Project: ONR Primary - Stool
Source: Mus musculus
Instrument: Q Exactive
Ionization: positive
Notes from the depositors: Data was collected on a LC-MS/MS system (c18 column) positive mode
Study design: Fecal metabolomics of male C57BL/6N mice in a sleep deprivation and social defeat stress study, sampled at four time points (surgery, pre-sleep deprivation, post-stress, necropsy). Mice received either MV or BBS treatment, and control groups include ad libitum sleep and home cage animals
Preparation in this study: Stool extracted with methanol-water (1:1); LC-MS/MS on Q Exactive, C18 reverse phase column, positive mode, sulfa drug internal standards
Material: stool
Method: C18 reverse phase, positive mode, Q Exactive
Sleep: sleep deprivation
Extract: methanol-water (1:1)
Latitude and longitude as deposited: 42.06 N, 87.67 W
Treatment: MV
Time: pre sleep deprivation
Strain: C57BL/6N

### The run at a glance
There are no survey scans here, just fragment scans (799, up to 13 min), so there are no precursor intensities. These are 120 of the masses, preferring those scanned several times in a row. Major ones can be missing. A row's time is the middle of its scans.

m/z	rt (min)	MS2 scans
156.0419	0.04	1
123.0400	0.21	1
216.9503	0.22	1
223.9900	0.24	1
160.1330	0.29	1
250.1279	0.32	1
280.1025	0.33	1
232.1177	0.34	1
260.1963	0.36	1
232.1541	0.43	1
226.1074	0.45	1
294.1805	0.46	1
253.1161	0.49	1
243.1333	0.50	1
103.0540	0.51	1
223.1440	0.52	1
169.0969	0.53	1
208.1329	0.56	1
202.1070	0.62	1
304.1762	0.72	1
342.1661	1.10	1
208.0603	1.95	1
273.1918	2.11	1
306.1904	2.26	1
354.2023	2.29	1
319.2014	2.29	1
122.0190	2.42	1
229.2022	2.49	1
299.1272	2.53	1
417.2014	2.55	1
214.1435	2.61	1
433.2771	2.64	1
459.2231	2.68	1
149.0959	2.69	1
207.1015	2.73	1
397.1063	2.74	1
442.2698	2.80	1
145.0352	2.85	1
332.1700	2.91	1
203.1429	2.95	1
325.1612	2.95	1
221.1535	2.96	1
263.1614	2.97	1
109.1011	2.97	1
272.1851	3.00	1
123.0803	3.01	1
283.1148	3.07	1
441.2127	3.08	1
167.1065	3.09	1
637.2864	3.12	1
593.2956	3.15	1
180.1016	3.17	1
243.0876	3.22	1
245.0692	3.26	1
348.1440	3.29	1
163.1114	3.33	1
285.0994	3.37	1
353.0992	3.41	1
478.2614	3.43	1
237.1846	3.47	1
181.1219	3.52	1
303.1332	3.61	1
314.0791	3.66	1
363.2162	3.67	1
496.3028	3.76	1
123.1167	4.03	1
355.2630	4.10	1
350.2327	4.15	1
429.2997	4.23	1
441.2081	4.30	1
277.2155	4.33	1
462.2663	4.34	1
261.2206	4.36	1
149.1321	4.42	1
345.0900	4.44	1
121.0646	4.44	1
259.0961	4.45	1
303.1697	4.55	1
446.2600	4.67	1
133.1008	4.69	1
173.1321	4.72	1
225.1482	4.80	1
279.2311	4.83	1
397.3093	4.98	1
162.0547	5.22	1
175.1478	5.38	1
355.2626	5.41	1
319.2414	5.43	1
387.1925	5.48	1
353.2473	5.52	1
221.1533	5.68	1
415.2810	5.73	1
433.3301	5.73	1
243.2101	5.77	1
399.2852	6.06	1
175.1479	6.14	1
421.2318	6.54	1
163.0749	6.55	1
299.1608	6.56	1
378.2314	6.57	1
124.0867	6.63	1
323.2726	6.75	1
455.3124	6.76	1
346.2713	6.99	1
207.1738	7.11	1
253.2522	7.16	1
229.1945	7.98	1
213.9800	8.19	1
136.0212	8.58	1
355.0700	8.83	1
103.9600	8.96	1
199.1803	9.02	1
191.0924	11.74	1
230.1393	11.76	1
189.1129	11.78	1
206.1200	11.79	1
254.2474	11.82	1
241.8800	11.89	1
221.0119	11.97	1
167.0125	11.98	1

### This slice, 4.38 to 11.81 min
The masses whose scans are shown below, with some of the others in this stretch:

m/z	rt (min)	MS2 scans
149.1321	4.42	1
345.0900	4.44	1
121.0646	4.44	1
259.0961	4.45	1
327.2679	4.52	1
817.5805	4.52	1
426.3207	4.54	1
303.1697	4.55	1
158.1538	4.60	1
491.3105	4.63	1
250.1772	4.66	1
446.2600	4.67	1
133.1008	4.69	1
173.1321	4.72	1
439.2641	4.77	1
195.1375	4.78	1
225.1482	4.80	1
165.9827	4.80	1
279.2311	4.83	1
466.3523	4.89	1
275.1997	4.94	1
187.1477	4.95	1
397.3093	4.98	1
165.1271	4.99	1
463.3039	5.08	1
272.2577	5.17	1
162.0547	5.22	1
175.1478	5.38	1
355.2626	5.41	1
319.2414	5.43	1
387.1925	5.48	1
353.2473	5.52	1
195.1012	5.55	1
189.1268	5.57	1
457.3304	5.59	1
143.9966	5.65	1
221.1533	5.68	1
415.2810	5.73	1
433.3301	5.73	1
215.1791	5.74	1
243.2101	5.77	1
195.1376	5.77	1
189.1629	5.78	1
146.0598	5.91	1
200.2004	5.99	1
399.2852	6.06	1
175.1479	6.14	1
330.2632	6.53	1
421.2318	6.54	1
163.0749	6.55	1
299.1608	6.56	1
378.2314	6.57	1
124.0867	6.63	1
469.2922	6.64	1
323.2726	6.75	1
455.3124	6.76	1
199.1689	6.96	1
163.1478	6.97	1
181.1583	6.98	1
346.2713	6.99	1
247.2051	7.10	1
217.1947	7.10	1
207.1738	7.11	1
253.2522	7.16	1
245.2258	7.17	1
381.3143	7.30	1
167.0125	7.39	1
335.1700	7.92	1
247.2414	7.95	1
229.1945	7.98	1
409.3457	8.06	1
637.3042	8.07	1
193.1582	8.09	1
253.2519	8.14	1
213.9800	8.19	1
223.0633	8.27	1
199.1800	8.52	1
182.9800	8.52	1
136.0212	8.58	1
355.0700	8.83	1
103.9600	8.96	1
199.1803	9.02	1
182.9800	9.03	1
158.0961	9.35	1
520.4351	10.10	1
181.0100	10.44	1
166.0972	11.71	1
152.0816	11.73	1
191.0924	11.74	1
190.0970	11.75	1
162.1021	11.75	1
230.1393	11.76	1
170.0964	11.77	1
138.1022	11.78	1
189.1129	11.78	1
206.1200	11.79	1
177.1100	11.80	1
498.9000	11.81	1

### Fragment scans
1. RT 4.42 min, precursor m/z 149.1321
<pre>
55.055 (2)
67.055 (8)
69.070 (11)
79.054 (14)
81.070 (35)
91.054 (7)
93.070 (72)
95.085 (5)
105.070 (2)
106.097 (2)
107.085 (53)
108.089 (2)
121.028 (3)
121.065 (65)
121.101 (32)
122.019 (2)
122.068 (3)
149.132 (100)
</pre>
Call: Composition C11H17+; not identified further. Estimated probability 1.00.
Peaks: 67.055 C5H7+ loss of C6H10 | 69.070 C5H9+ loss of C6H8 | 79.054 C6H7+ loss of C5H10 | 81.070 C6H9+ loss of C5H8 | 91.054 C7H7+ loss of C4H10 | 93.070 C7H9+ loss of C4H8 | 95.085 C7H11+ loss of C4H6 | 107.085 C8H11+ loss of C3H6 | 121.101 C9H13+ loss of C2H4 | 149.132 C11H17+ (precursor)

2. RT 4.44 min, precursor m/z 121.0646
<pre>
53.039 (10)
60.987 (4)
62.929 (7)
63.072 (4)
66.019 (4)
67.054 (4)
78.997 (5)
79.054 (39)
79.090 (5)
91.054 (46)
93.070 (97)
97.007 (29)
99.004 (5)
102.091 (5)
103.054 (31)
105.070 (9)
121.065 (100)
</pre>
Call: Composition C8H9O+; not identified further. Estimated probability 1.00.
Peaks: 53.039 C4H5+ loss of C4H4O | 67.054 C5H7+ loss of C3H2O | 79.054 C6H7+ loss of C2H2O | 91.054 C7H7+ loss of CH2O | 93.070 C7H9+ loss of CO | 103.054 C8H7+ loss of H2O | 121.065 C8H9O+ (precursor)

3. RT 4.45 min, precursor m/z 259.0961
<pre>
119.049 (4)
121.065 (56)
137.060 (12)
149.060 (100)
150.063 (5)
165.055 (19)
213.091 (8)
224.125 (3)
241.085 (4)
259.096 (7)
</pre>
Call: Composition C15H15O4+; not identified further. Estimated probability 1.00. Likely class: Stilbenes.
Peaks: 119.049 C8H7O+ loss of C7H8O3 | 121.065 C8H9O+ loss of C7H6O3 | 137.060 C8H9O2+ loss of C7H6O2 | 149.060 C9H9O2+ loss of C6H6O2 | 165.055 C9H9O3+ loss of C6H6O | 213.091 C14H13O2+ loss of CH2O2 | 259.096 C15H15O4+ (precursor)

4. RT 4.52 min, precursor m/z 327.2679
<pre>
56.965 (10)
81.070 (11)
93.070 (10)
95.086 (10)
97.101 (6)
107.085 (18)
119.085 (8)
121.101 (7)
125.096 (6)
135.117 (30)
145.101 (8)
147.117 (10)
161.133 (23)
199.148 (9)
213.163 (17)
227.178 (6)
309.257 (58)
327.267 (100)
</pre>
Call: Composition C23H35O+; not identified further. Estimated probability 0.98. Likely class: Steroids and steroid derivatives.
Peaks: 81.070 C6H9+ | 93.070 C7H9+ | 95.086 C7H11+ | 97.101 C7H13+ | 107.085 C8H11+ | 119.085 C9H11+ | 121.101 C9H13+ | 125.096 C8H13O+ | 135.117 C10H15+ loss of C13H20O | 145.101 C11H13+ loss of C12H22O | 147.117 C11H15+ loss of C12H20O | 161.133 C12H17+ loss of C11H18O | 199.148 C15H19+ loss of C8H16O | 213.163 C16H21+ loss of C7H14O | 227.178 C17H23+ loss of C6H12O | 309.257 C23H33+ loss of H2O | 327.267 C23H35O+ (precursor)

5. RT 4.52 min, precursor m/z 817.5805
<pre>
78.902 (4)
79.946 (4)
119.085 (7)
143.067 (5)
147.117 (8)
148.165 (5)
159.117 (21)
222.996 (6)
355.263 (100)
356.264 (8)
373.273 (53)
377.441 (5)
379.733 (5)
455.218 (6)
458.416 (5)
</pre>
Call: Composition C48H81O10+; not identified further. Estimated probability 1.00.
Peaks: 119.085 C9H11+ | 147.117 C11H15+ | 159.117 C12H15+ | 355.263 C24H35O2+ | 373.273 C24H37O3+

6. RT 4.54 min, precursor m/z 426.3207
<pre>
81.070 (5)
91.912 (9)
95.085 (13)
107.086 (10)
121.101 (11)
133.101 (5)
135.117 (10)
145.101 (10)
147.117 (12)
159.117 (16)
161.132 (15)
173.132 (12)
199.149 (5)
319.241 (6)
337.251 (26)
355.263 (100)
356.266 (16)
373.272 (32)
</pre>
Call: C24H40O5, [M+NH4]+: cholic acid or an isomer (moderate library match). CC(CCC(=O)O)C1CCC2C3C(O)CC4CC(O)CCC4(C)C3CC(O)C12C.
Peaks: 81.070 C6H9+ | 95.085 C7H11+ | 107.086 C8H11+ | 121.101 C9H13+ | 133.101 C10H13+ | 145.101 C11H13+ | 147.117 C11H15+ | 159.117 C12H15+ | 161.132 C12H17+ | 173.132 C13H17+ | 199.149 C15H19+ | 337.251 C24H33O+ | 355.263 C24H35O2+ | 373.272 C24H37O3+ loss of 2 H2O + NH3

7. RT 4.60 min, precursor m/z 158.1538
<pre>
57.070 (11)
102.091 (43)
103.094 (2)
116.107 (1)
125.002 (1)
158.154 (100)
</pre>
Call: C9H20NO+; most likely C9H19NO as [M+H]+. No structure assigned. Estimated probability 0.98.
Peaks: 57.070 C4H9+ loss of C5H11NO | 102.091 C5H12NO+ loss of C4H8 | 158.154 C9H20NO+ (precursor)

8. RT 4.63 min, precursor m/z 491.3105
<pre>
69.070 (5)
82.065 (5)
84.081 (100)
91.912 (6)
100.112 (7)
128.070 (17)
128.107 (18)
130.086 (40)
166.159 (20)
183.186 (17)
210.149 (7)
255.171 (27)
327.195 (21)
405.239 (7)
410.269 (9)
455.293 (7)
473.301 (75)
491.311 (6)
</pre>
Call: Tentative composition C27H43N2O6+. Estimated probability 0.77.
Peaks: 69.070 C5H9+ | 82.065 C5H8N+ | 84.081 C5H10N+ | 100.112 C6H14N+ | 128.070 C6H10NO2+ | 128.107 C7H14NO+ | 130.086 C6H12NO2+ | 166.159 C11H20N+ | 183.186 C11H23N2+ | 210.149 C12H20NO2+ | 255.171 C13H23N2O3+ | 327.195 C21H27O3+ loss of C6H16N2O3 | 405.239 C22H33N2O5+ loss of C5H10O | 410.269 C26H36NO3+ | 473.301 C27H41N2O5+ loss of H2O | 491.311 C27H43N2O6+ (precursor)

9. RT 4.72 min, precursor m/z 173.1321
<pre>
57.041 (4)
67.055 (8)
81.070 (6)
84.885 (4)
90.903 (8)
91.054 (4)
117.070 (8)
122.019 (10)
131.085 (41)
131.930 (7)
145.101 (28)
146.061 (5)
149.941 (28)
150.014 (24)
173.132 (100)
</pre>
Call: Composition C13H17+; not identified further. Estimated probability 0.98.
Peaks: 67.055 C5H7+ loss of C8H10 | 81.070 C6H9+ loss of C7H8 | 91.054 C7H7+ loss of C6H10 | 117.070 C9H9+ loss of C4H8 | 131.085 C10H11+ loss of C3H6 | 145.101 C11H13+ loss of C2H4 | 173.132 C13H17+ (precursor)

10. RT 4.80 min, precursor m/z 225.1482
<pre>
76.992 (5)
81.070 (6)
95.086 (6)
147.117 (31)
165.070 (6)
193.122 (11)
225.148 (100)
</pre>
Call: Composition C13H21O3+; not identified further. Estimated probability 0.97.
Peaks: 81.070 C6H9+ loss of C7H12O3 | 95.086 C7H11+ loss of C6H10O3 | 147.117 C11H15+ loss of C2H6O3 | 193.122 C12H17O2+ loss of CH4O | 225.148 C13H21O3+ (precursor)

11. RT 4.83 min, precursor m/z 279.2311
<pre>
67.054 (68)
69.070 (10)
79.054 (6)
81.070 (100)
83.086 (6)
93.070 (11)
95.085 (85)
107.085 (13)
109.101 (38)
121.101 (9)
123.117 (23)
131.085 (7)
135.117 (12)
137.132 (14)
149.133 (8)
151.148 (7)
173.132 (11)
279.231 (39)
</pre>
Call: Composition C18H31O2+; not identified further. Estimated probability 1.00.
Peaks: 67.054 C5H7+ | 69.070 C5H9+ | 79.054 C6H7+ | 81.070 C6H9+ loss of C12H22O2 | 83.086 C6H11+ loss of C12H20O2 | 93.070 C7H9+ loss of C11H22O2 | 95.085 C7H11+ loss of C11H20O2 | 107.085 C8H11+ loss of C10H20O2 | 109.101 C8H13+ loss of C10H18O2 | 121.101 C9H13+ loss of C9H18O2 | 123.117 C9H15+ loss of C9H16O2 | 131.085 C10H11+ | 135.117 C10H15+ loss of C8H16O2 | 137.132 C10H17+ loss of C8H14O2 | 149.133 C11H17+ loss of C7H14O2 | 151.148 C11H19+ loss of C7H12O2 | 279.231 C18H31O2+ (precursor)

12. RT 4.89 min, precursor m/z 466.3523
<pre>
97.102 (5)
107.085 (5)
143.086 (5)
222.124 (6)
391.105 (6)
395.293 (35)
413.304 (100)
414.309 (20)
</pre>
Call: C27H48NO5+; most likely C27H44O5 as [M+NH4]+. No structure assigned. Estimated probability 0.92.
Chance of each structure for C27H44O5 [M+NH4]+: 7beta,12alpha-Dihydroxy-3-oxo-5beta-cholestan-26-oic acid, CC(CCCC(C)C1CCC2C3C(O)CC4CC(=O)CCC4(C)C3CC(O)C12C)C(=O)O: 14% | none of these: 86%
Peaks: 97.102 C7H13+ | 107.085 C8H11+ | 143.086 C11H11+ | 395.293 C27H39O2+ | 413.304 C27H41O3+ loss of 2 H2O + NH3

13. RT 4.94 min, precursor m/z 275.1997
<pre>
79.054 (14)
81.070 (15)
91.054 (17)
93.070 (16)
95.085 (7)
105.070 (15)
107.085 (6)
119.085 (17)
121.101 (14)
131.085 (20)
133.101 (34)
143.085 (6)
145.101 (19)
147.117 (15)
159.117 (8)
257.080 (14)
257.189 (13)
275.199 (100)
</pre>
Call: Composition C18H27O2+; not identified further. Estimated probability 1.00.
Peaks: 79.054 C6H7+ loss of C12H20O2 | 81.070 C6H9+ loss of C12H18O2 | 91.054 C7H7+ loss of C11H20O2 | 93.070 C7H9+ loss of C11H18O2 | 95.085 C7H11+ loss of C11H16O2 | 105.070 C8H9+ loss of C10H18O2 | 107.085 C8H11+ loss of C10H16O2 | 119.085 C9H11+ loss of C9H16O2 | 121.101 C9H13+ loss of C9H14O2 | 131.085 C10H11+ loss of C8H16O2 | 133.101 C10H13+ loss of C8H14O2 | 143.085 C11H11+ loss of C7H16O2 | 145.101 C11H13+ loss of C7H14O2 | 147.117 C11H15+ loss of C7H12O2 | 159.117 C12H15+ loss of C6H12O2 | 257.189 C18H25O+ loss of H2O | 275.199 C18H27O2+ (precursor)

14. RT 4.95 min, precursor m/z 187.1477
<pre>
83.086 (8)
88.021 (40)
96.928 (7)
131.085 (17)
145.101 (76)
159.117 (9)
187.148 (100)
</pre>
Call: Composition C14H19+; not identified further. Possibly formed in the source. Estimated probability 1.00.
Peaks: 83.086 C6H11+ loss of C8H8 | 131.085 C10H11+ loss of C4H8 | 145.101 C11H13+ loss of C3H6 | 159.117 C12H15+ loss of C2H4 | 187.148 C14H19+ (precursor)

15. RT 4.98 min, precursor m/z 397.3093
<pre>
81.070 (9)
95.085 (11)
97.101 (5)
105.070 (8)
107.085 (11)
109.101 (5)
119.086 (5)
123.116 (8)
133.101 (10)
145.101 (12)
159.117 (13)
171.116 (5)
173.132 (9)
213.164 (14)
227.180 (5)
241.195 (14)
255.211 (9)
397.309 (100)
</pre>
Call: Composition C27H41O2+; not identified further. Estimated probability 1.00.
Peaks: 81.070 C6H9+ | 95.085 C7H11+ | 97.101 C7H13+ | 105.070 C8H9+ | 107.085 C8H11+ | 109.101 C8H13+ | 119.086 C9H11+ | 123.116 C9H15+ | 133.101 C10H13+ | 145.101 C11H13+ | 159.117 C12H15+ | 171.116 C13H15+ | 173.132 C13H17+ | 213.164 C16H21+ loss of C11H20O2 | 227.180 C17H23+ loss of C10H18O2 | 241.195 C18H25+ loss of C9H16O2 | 255.211 C19H27+ loss of C8H14O2 | 397.309 C27H41O2+ (precursor)

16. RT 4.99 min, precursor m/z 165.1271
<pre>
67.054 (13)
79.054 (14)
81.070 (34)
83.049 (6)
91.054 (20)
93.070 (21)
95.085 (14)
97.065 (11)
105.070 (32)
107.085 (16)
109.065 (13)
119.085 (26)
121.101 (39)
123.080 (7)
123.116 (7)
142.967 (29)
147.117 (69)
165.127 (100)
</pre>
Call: Composition C11H17O+; not identified further. Possibly formed in the source. Estimated probability 1.00.
Peaks: 67.054 C5H7+ loss of C6H10O | 79.054 C6H7+ loss of C5H10O | 81.070 C6H9+ loss of C5H8O | 83.049 C5H7O+ loss of C6H10 | 91.054 C7H7+ loss of C4H10O | 93.070 C7H9+ loss of C4H8O | 95.085 C7H11+ loss of C4H6O | 97.065 C6H9O+ loss of C5H8 | 105.070 C8H9+ loss of C3H8O | 107.085 C8H11+ loss of C3H6O | 109.065 C7H9O+ loss of C4H8 | 119.085 C9H11+ loss of C2H6O | 121.101 C9H13+ loss of C2H4O | 123.080 C8H11O+ loss of C3H6 | 123.116 C9H15+ loss of C2H2O | 147.117 C11H15+ loss of H2O | 165.127 C11H17O+ (precursor)

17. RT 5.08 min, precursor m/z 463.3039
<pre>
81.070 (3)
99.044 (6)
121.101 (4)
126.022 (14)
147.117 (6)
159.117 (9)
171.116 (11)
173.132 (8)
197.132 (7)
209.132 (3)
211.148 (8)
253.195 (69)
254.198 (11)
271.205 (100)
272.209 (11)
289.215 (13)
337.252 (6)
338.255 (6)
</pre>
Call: C27H43O6+; most likely C27H42O6 as [M+H]+. No structure assigned. Estimated probability 0.98.
Peaks: 99.044 C5H7O2+ | 147.117 C11H15+ | 159.117 C12H15+ | 171.116 C13H15+ | 173.132 C13H17+ | 197.132 C15H17+ | 211.148 C16H19+ | 253.195 C19H25+ | 271.205 C19H27O+ loss of C8H16O5 | 289.215 C19H29O2+ loss of C8H14O4 | 337.252 C24H33O+

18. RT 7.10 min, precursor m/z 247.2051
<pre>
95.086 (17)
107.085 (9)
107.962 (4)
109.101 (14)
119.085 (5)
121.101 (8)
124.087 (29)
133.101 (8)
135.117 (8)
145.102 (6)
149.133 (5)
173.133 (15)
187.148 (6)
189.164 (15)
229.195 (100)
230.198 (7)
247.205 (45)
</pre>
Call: Composition C17H27O+; not identified further. Estimated probability 1.00.
Chance of each structure for C17H26O [M+H]+: CC(=O)CC1(C)C2CC3(CC=C2C)C(C)CCC13: 13% | CCC=CCC=CCC=CCC=CCCC(C)=O (in silico): 3% | none of these: 84%
Peaks: 95.086 C7H11+ loss of C10H16O | 107.085 C8H11+ loss of C9H16O | 109.101 C8H13+ loss of C9H14O | 119.085 C9H11+ loss of C8H16O | 121.101 C9H13+ loss of C8H14O | 133.101 C10H13+ loss of C7H14O | 135.117 C10H15+ loss of C7H12O | 145.102 C11H13+ loss of C6H14O | 149.133 C11H17+ loss of C6H10O | 173.133 C13H17+ loss of C4H10O | 187.148 C14H19+ loss of C3H8O | 189.164 C14H21+ loss of C3H6O | 229.195 C17H25+ loss of H2O | 247.205 C17H27O+ (precursor)

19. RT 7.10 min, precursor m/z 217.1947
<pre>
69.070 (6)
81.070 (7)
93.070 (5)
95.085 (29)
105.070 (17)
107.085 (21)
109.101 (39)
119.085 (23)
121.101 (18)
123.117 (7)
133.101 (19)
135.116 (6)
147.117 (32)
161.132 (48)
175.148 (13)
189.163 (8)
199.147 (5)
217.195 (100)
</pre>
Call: Composition C16H25+; not identified further. Estimated probability 1.00.
Peaks: 69.070 C5H9+ loss of C11H16 | 81.070 C6H9+ loss of C10H16 | 93.070 C7H9+ loss of C9H16 | 95.085 C7H11+ loss of C9H14 | 105.070 C8H9+ loss of C8H16 | 107.085 C8H11+ loss of C8H14 | 109.101 C8H13+ loss of C8H12 | 119.085 C9H11+ loss of C7H14 | 121.101 C9H13+ loss of C7H12 | 123.117 C9H15+ loss of C7H10 | 133.101 C10H13+ loss of C6H12 | 135.116 C10H15+ loss of C6H10 | 147.117 C11H15+ loss of C5H10 | 161.132 C12H17+ loss of C4H8 | 175.148 C13H19+ loss of C3H6 | 189.163 C14H21+ loss of C2H4 | 217.195 C16H25+ (precursor)

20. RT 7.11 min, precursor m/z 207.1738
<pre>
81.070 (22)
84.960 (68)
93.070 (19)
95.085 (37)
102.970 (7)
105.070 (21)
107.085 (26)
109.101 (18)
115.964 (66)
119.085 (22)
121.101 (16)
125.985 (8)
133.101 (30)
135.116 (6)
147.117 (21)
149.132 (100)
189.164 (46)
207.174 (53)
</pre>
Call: Composition C14H23O+; not identified further. Estimated probability 1.00.
Peaks: 81.070 C6H9+ loss of C8H14O | 93.070 C7H9+ loss of C7H14O | 95.085 C7H11+ loss of C7H12O | 105.070 C8H9+ loss of C6H14O | 107.085 C8H11+ loss of C6H12O | 109.101 C8H13+ loss of C6H10O | 119.085 C9H11+ loss of C5H12O | 121.101 C9H13+ loss of C5H10O | 133.101 C10H13+ loss of C4H10O | 135.116 C10H15+ loss of C4H8O | 147.117 C11H15+ loss of C3H8O | 149.132 C11H17+ loss of C3H6O | 189.164 C14H21+ loss of H2O | 207.174 C14H23O+ (precursor)

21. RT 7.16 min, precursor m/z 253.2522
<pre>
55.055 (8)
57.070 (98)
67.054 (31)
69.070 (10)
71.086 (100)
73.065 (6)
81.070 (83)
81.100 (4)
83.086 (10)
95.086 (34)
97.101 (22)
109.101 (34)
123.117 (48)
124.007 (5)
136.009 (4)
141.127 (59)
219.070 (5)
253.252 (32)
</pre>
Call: Composition C17H33O+; not identified further. Estimated probability 1.00.
Peaks: 55.055 C4H7+ loss of C13H26O | 57.070 C4H9+ loss of C13H24O | 67.054 C5H7+ loss of C12H26O | 69.070 C5H9+ loss of C12H24O | 71.086 C5H11+ loss of C12H22O | 73.065 C4H9O+ loss of C13H24 | 81.070 C6H9+ loss of C11H24O | 83.086 C6H11+ loss of C11H22O | 95.086 C7H11+ loss of C10H22O | 97.101 C7H13+ loss of C10H20O | 109.101 C8H13+ loss of C9H20O | 123.117 C9H15+ loss of C8H18O | 141.127 C9H17O+ loss of C8H16 | 253.252 C17H33O+ (precursor)

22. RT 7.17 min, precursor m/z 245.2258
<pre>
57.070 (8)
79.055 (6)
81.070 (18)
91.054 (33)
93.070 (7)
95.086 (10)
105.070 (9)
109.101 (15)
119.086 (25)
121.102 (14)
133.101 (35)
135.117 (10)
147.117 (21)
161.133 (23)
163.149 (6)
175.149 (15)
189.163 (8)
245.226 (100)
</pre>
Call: Composition C18H29+; not identified further. Estimated probability 1.00.
Peaks: 57.070 C4H9+ loss of C14H20 | 79.055 C6H7+ loss of C12H22 | 81.070 C6H9+ loss of C12H20 | 91.054 C7H7+ loss of C11H22 | 93.070 C7H9+ loss of C11H20 | 95.086 C7H11+ loss of C11H18 | 105.070 C8H9+ loss of C10H20 | 109.101 C8H13+ loss of C10H16 | 119.086 C9H11+ loss of C9H18 | 121.102 C9H13+ loss of C9H16 | 133.101 C10H13+ loss of C8H16 | 135.117 C10H15+ loss of C8H14 | 147.117 C11H15+ loss of C7H14 | 161.133 C12H17+ loss of C6H12 | 175.149 C13H19+ loss of C5H10 | 189.163 C14H21+ loss of C4H8 | 245.226 C18H29+ (precursor)

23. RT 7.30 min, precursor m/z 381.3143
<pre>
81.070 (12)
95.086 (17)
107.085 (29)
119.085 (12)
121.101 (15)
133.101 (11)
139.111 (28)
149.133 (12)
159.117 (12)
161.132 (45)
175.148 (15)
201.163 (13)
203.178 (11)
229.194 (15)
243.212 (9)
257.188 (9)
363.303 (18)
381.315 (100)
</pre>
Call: Composition C27H41O+; not identified further. Estimated probability 0.98.
Peaks: 81.070 C6H9+ | 95.086 C7H11+ | 107.085 C8H11+ | 119.085 C9H11+ | 121.101 C9H13+ | 133.101 C10H13+ | 139.111 C9H15O+ | 149.133 C11H17+ | 159.117 C12H15+ | 161.132 C12H17+ | 175.148 C13H19+ | 201.163 C15H21+ loss of C12H20O | 203.178 C15H23+ loss of C12H18O | 229.194 C17H25+ loss of C10H16O | 363.303 C27H39+ loss of H2O | 381.315 C27H41O+ (precursor)

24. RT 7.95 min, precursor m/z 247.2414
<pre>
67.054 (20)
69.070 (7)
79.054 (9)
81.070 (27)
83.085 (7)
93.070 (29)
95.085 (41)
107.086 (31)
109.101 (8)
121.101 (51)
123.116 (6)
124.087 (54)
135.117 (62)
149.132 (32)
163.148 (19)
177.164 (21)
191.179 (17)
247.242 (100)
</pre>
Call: Composition C18H31+; not identified further. Estimated probability 1.00.
Peaks: 67.054 C5H7+ loss of C13H24 | 69.070 C5H9+ loss of C13H22 | 79.054 C6H7+ loss of C12H24 | 81.070 C6H9+ loss of C12H22 | 83.085 C6H11+ loss of C12H20 | 93.070 C7H9+ loss of C11H22 | 95.085 C7H11+ loss of C11H20 | 107.086 C8H11+ loss of C10H20 | 109.101 C8H13+ loss of C10H18 | 121.101 C9H13+ loss of C9H18 | 123.116 C9H15+ loss of C9H16 | 135.117 C10H15+ loss of C8H16 | 149.132 C11H17+ loss of C7H14 | 163.148 C12H19+ loss of C6H12 | 177.164 C13H21+ loss of C5H10 | 191.179 C14H23+ loss of C4H8 | 247.242 C18H31+ (precursor)

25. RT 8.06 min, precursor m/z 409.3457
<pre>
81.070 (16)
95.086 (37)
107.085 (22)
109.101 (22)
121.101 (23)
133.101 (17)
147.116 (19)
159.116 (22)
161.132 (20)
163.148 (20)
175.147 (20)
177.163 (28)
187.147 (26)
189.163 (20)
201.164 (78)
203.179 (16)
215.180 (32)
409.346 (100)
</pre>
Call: Composition C29H45O+; not identified further. Estimated probability 1.00.
Peaks: 81.070 C6H9+ | 95.086 C7H11+ | 107.085 C8H11+ | 109.101 C8H13+ | 121.101 C9H13+ | 133.101 C10H13+ | 147.116 C11H15+ | 159.116 C12H15+ | 161.132 C12H17+ | 163.148 C12H19+ | 175.147 C13H19+ | 177.163 C13H21+ | 187.147 C14H19+ | 189.163 C14H21+ | 201.164 C15H21+ | 203.179 C15H23+ | 215.180 C16H23+ loss of C13H22O | 409.346 C29H45O+ (precursor)

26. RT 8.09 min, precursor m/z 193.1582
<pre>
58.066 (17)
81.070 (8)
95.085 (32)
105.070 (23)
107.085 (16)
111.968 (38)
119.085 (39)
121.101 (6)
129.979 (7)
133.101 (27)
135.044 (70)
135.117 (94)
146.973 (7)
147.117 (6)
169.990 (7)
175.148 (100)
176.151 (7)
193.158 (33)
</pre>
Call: Composition C13H21O+; not identified further. Estimated probability 1.00. Likely class: Prenol lipids.
Chance of each structure: Ionone, CC(=O)C=CC1C(C)=CCCC1(C)C as [M+H]+: 16% | 4-(6,6-dimethyl-2-bicyclo[3.1.1]hept-2-enyl)butan-2-one, CC(=O)CCC1=CCC2CC1C2(C)C as [M+H]+: 3% | C=C1CCC(O)C(C)(C)C1CCC(C)=O as [M+H-H2O]+: 3% | none of these: 78%
Peaks: 81.070 C6H9+ loss of C7H12O | 95.085 C7H11+ loss of C6H10O | 105.070 C8H9+ loss of C5H12O | 107.085 C8H11+ loss of C5H10O | 119.085 C9H11+ loss of C4H10O | 121.101 C9H13+ loss of C4H8O | 133.101 C10H13+ loss of C3H8O | 135.117 C10H15+ loss of C3H6O | 147.117 C11H15+ loss of C2H6O | 175.148 C13H19+ loss of H2O | 193.158 C13H21O+ (precursor)

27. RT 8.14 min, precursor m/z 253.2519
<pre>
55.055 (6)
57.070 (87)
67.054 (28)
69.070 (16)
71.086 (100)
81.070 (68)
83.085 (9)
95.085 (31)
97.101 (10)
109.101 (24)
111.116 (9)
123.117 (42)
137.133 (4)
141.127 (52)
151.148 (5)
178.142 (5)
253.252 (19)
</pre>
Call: Composition C17H33O+; not identified further. Estimated probability 1.00. Likely class: Fatty Acyls.
Peaks: 55.055 C4H7+ loss of C13H26O | 57.070 C4H9+ loss of C13H24O | 67.054 C5H7+ loss of C12H26O | 69.070 C5H9+ loss of C12H24O | 71.086 C5H11+ loss of C12H22O | 81.070 C6H9+ loss of C11H24O | 83.085 C6H11+ loss of C11H22O | 95.085 C7H11+ loss of C10H22O | 97.101 C7H13+ loss of C10H20O | 109.101 C8H13+ loss of C9H20O | 111.116 C8H15+ loss of C9H18O | 123.117 C9H15+ loss of C8H18O | 137.133 C10H17+ loss of C7H16O | 141.127 C9H17O+ loss of C8H16 | 151.148 C11H19+ loss of C6H14O | 253.252 C17H33O+ (precursor)

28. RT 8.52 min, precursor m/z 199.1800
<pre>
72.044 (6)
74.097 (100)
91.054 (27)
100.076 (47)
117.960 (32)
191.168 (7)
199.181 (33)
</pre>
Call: C11H23N2O+; most likely C11H22N2O as [M+H]+. No structure assigned. Estimated probability 0.91.
Chance of each structure for C11H22N2O [M+H]+: 3-cyclohexyl-1,1-diethylurea, CCN(CC)C(=O)NC1CCCCC1: 20% | none of these: 80%
Peaks: 72.044 C3H6NO+ loss of C8H17N | 74.097 C4H12N+ loss of C7H11NO | 91.054 C7H7+ | 100.076 C5H10NO+ loss of C6H13N | 199.181 C11H23N2O+ (precursor)

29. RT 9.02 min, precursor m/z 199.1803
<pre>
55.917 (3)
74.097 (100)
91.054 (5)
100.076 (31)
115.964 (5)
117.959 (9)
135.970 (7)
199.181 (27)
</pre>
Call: C11H23N2O+; most likely C11H22N2O as [M+H]+. No structure assigned. Estimated probability 0.98.
Chance of each structure for C11H22N2O [M+H]+: 3-cyclohexyl-1,1-diethylurea, CCN(CC)C(=O)NC1CCCCC1: 27% | none of these: 73%
Peaks: 74.097 C4H12N+ loss of C7H11NO | 91.054 C7H7+ | 100.076 C5H10NO+ loss of C6H13N | 199.181 C11H23N2O+ (precursor)

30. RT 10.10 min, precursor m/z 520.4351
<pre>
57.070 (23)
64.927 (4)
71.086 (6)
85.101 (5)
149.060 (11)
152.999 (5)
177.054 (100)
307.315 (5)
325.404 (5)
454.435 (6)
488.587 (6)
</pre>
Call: C32H58NO4+; most likely C32H54O4 as [M+NH4]+. No structure assigned. Estimated probability 0.97.
Peaks: 57.070 C4H9+ | 71.086 C5H11+ | 85.101 C6H13+ | 149.060 C9H9O2+ | 177.054 C10H9O3+

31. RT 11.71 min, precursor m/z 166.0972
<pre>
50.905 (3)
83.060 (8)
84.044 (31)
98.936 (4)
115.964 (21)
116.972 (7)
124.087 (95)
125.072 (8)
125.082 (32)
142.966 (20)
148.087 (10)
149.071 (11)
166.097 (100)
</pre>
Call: C8H12N3O+; most likely C8H11N3O as [M+H]+. No structure assigned. Estimated probability 0.97.
Chance of each structure for C8H11N3O [M+H]+: N-(2,5-dimethylpyrimidin-4-yl)acetamide, CC(=O)Nc1nc(C)ncc1C (in silico): 8% | CC(=O)Nc1cnc(C)nc1C (in silico): 7% | 1-(4,6-dimethyl-1,3,5-triazin-2-yl)propan-2-one, CC(=O)Cc1nc(C)nc(C)n1: 3% | N-(2,6-dimethylpyrimidin-4-yl)acetamide, CC(=O)Nc1cc(C)nc(C)n1 (in silico): 3% | none of these: 79%
Peaks: 83.060 C4H7N2+ loss of C4H5NO | 84.044 C4H6NO+ loss of C4H6N2 | 124.087 C6H10N3+ loss of C2H2O | 125.072 C6H9N2O+ loss of C2H3N | 148.087 C8H10N3+ loss of H2O | 149.071 C8H9N2O+ loss of NH3 | 166.097 C8H12N3O+ (precursor)

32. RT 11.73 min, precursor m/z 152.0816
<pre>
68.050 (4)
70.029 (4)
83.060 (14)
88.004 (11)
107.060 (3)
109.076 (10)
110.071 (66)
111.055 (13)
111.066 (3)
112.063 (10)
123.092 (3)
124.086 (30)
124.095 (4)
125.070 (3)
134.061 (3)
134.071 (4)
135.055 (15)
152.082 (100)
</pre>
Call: Composition C7H10N3O+; not identified further. Estimated probability 1.00.
Peaks: 68.050 C4H6N+ loss of C3H4N2O | 70.029 C3H4NO+ loss of C4H6N2 | 83.060 C4H7N2+ loss of C3H3NO | 109.076 C6H9N2+ loss of HNCO | 110.071 C5H8N3+ loss of C2H2O | 111.055 C5H7N2O+ loss of C2H3N | 124.086 C6H10N3+ loss of CO | 125.070 C6H9N2O+ loss of HCN | 134.071 C7H8N3+ loss of H2O | 135.055 C7H7N2O+ loss of NH3 | 152.082 C7H10N3O+ (precursor)

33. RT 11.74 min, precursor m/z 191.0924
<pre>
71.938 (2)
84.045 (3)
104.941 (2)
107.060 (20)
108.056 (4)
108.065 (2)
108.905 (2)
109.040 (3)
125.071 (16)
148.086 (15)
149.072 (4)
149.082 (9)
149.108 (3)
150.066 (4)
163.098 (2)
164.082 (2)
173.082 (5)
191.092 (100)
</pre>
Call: C9H11N4O+; most likely C9H10N4O as [M+H]+. No structure assigned. Estimated probability 0.85.
Peaks: 84.045 C4H6NO+ loss of C5H5N3 | 107.060 C6H7N2+ loss of C3H4N2O | 108.056 C5H6N3+ loss of C4H5NO | 109.040 C5H5N2O+ loss of C4H6N2 | 125.071 C6H9N2O+ loss of C3H2N2 | 148.086 C8H10N3+ loss of HNCO | 149.072 C8H9N2O+ loss of CH2N2 | 149.082 C7H9N4+ loss of C2H2O | 150.066 C7H8N3O+ loss of C2H3N | 163.098 C8H11N4+ loss of CO | 164.082 C8H10N3O+ loss of HCN | 173.082 C9H9N4+ loss of H2O | 191.092 C9H11N4O+ (precursor)

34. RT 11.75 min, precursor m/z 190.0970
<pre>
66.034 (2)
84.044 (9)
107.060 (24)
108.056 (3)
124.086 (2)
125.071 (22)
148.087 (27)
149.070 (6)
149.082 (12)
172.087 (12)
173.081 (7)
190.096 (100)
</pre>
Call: Composition C10H12N3O+; not identified further. Estimated probability 1.00.
Peaks: 66.034 C4H4N+ loss of C6H8N2O | 84.044 C4H6NO+ loss of C6H6N2 | 107.060 C6H7N2+ loss of C4H5NO | 108.056 C5H6N3+ loss of C5H6O | 124.086 C6H10N3+ loss of C4H2O | 125.071 C6H9N2O+ loss of C4H3N | 148.087 C8H10N3+ loss of C2H2O | 149.070 C8H9N2O+ loss of C2H3N | 172.087 C10H10N3+ loss of H2O | 190.096 C10H12N3O+ (precursor)

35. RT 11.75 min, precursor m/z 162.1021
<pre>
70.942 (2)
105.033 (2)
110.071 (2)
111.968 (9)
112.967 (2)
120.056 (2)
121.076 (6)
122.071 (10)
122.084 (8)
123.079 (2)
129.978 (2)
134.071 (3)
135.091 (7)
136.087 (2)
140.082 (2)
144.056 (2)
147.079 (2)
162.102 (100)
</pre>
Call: Composition C9H12N3+; not identified further. Estimated probability 1.00.
Peaks: 110.071 C5H8N3+ loss of C4H4 | 120.056 C6H6N3+ loss of C3H6 | 121.076 C7H9N2+ loss of C2H3N | 122.071 C6H8N3+ loss of C3H4 | 122.084 C7H10N2+• | 123.079 C6H9N3+• | 134.071 C7H8N3+ loss of C2H4 | 135.091 C8H11N2+ loss of HCN | 136.087 C7H10N3+ loss of C2H2 | 147.079 C8H9N3+• | 162.102 C9H12N3+ (precursor)

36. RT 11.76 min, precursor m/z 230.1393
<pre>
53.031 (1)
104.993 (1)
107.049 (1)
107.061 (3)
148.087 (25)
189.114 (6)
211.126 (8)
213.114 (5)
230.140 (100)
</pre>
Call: C12H16N5+; most likely C12H15N5 as [M+H]+. No structure assigned. Estimated probability 0.94.
Chance of each structure for C12H15N5 [M+H]+: Cc1cc(Nc2cc(C)nc(C)n2)nc(C)n1: 19% | Cc1cc(Nc2nc(C)cc(C)n2)nc(C)n1 (in silico): 6% | Cc1cc(C)nc(Nc2nc(C)cc(C)n2)n1: 5% | Cc1cc(C)nc(Cc2nc(C)nc(C)n2)n1: 3% | none of these: 67%
Peaks: 107.061 C6H7N2+ loss of C6H9N3 | 148.087 C8H10N3+ loss of C4H6N2 | 189.114 C10H13N4+ loss of C2H3N | 230.140 C12H16N5+ (precursor)

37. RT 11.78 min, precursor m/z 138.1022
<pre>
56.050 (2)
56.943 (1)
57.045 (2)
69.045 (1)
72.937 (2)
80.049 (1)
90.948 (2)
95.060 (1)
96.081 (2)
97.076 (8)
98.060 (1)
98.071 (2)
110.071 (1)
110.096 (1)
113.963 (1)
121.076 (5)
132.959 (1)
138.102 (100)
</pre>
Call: Composition C7H12N3+; not identified further. Estimated probability 1.00.
Peaks: 56.050 C3H6N+ loss of C4H6N2 | 57.045 C2H5N2+ loss of C5H7N | 69.045 C3H5N2+ loss of C4H7N | 80.049 C5H6N+ loss of C2H6N2 | 95.060 C5H7N2+ loss of C2H5N | 96.081 C6H10N+ loss of CH2N2 | 97.076 C5H9N2+ loss of C2H3N | 98.071 C4H8N3+ loss of C3H4 | 110.071 C5H8N3+ loss of C2H4 | 121.076 C7H9N2+ loss of NH3 | 138.102 C7H12N3+ (precursor)

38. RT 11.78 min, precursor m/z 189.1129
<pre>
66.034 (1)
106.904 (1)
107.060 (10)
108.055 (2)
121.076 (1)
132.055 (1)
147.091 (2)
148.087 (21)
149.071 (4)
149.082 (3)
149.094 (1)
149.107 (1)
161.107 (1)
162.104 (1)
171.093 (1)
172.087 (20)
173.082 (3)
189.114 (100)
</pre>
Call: Composition C10H13N4+; not identified further. Possibly formed in the source. Estimated probability 1.00.
Peaks: 107.060 C6H7N2+ loss of C4H6N2 | 108.055 C5H6N3+ loss of C5H7N | 121.076 C7H9N2+ loss of C3H4N2 | 147.091 C9H11N2+ loss of CH2N2 | 148.087 C8H10N3+ loss of C2H3N | 149.082 C7H9N4+ loss of C3H4 | 172.087 C10H10N3+ loss of NH3 | 173.082 C9H9N4+ loss of CH4 | 189.114 C10H13N4+ (precursor)

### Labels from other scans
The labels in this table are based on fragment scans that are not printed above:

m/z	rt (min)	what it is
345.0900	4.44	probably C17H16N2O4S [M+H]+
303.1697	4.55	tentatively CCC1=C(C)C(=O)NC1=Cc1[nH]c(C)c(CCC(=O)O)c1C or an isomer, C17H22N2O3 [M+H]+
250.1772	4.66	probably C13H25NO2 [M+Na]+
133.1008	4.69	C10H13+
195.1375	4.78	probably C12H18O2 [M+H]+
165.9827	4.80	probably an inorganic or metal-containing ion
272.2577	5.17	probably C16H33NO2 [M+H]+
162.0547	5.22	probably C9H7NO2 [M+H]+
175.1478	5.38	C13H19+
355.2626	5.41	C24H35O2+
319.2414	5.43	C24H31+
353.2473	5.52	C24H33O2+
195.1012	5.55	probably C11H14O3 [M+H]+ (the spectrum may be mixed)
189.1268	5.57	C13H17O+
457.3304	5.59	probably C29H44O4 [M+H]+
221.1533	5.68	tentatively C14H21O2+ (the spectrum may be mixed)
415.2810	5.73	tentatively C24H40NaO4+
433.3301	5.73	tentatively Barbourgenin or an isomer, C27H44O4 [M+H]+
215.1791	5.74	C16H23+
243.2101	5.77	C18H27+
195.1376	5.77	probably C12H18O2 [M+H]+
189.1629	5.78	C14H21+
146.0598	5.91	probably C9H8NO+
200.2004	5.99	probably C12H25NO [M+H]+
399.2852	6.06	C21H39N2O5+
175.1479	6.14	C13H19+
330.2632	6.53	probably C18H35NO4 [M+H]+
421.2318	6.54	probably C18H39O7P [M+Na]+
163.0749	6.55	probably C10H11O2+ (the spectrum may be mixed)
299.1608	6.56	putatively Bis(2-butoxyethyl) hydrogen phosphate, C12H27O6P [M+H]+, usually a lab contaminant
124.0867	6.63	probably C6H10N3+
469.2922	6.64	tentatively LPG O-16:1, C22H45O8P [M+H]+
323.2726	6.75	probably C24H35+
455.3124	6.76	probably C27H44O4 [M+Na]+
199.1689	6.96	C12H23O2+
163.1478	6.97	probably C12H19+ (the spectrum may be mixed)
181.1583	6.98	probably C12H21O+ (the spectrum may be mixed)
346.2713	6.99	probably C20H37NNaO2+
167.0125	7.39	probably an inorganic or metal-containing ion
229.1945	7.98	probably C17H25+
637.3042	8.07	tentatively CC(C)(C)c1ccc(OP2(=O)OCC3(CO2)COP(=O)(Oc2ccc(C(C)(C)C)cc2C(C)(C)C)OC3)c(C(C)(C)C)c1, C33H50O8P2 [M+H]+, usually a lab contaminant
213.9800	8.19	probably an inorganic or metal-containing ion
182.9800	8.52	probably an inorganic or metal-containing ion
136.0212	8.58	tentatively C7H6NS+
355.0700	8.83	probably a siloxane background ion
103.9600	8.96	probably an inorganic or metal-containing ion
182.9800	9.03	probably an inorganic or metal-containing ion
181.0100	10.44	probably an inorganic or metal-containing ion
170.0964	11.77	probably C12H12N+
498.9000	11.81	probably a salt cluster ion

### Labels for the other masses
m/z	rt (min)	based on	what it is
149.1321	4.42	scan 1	C11H17+
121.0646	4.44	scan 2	C8H9O+
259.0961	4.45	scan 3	C15H15O4+
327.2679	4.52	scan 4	C23H35O+
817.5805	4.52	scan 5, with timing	probably [2M+H]+ of the molecule that gives 426.3207 (tentatively cholic acid or an isomer)
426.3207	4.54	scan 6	tentatively cholic acid or an isomer, C24H40O5 [M+NH4]+
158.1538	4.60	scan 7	probably C9H19NO [M+H]+
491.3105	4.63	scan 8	tentatively C27H43N2O6+
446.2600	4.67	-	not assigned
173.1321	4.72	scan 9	C13H17+
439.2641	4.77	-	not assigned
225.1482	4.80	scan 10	C13H21O3+
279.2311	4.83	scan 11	C18H31O2+
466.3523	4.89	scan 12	probably C27H44O5 [M+NH4]+
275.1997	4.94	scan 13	C18H27O2+
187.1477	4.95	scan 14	C14H19+
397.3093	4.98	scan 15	C27H41O2+
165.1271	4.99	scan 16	C11H17O+
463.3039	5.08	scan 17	probably C27H42O6 [M+H]+
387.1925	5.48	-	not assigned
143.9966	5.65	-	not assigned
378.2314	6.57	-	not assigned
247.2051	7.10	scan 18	C17H27O+
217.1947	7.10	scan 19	C16H25+
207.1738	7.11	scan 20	C14H23O+
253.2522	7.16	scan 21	C17H33O+
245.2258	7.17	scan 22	C18H29+
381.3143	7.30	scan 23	C27H41O+
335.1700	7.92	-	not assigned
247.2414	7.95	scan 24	C18H31+
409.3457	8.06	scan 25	C29H45O+
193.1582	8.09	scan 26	C13H21O+
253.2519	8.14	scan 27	C17H33O+
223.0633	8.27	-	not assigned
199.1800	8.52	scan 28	probably C11H22N2O [M+H]+
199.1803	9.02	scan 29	probably C11H22N2O [M+H]+
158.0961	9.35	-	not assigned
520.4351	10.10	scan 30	probably C32H54O4 [M+NH4]+
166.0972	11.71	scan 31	probably C8H11N3O [M+H]+
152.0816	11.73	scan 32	C7H10N3O+
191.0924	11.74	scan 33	probably C9H10N4O [M+H]+
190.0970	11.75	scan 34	C10H12N3O+
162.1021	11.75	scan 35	C9H12N3+
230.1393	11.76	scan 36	probably C12H15N5 [M+H]+
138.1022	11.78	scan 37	C7H12N3+
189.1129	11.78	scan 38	C10H13N4+
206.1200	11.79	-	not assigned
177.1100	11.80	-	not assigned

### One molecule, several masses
- At 4.54 min, 2 masses probably come from one molecule, tentatively cholic acid or an isomer (C24H40O5): 426.3207 [M+NH4]+ and 817.5805 [2M+H]+.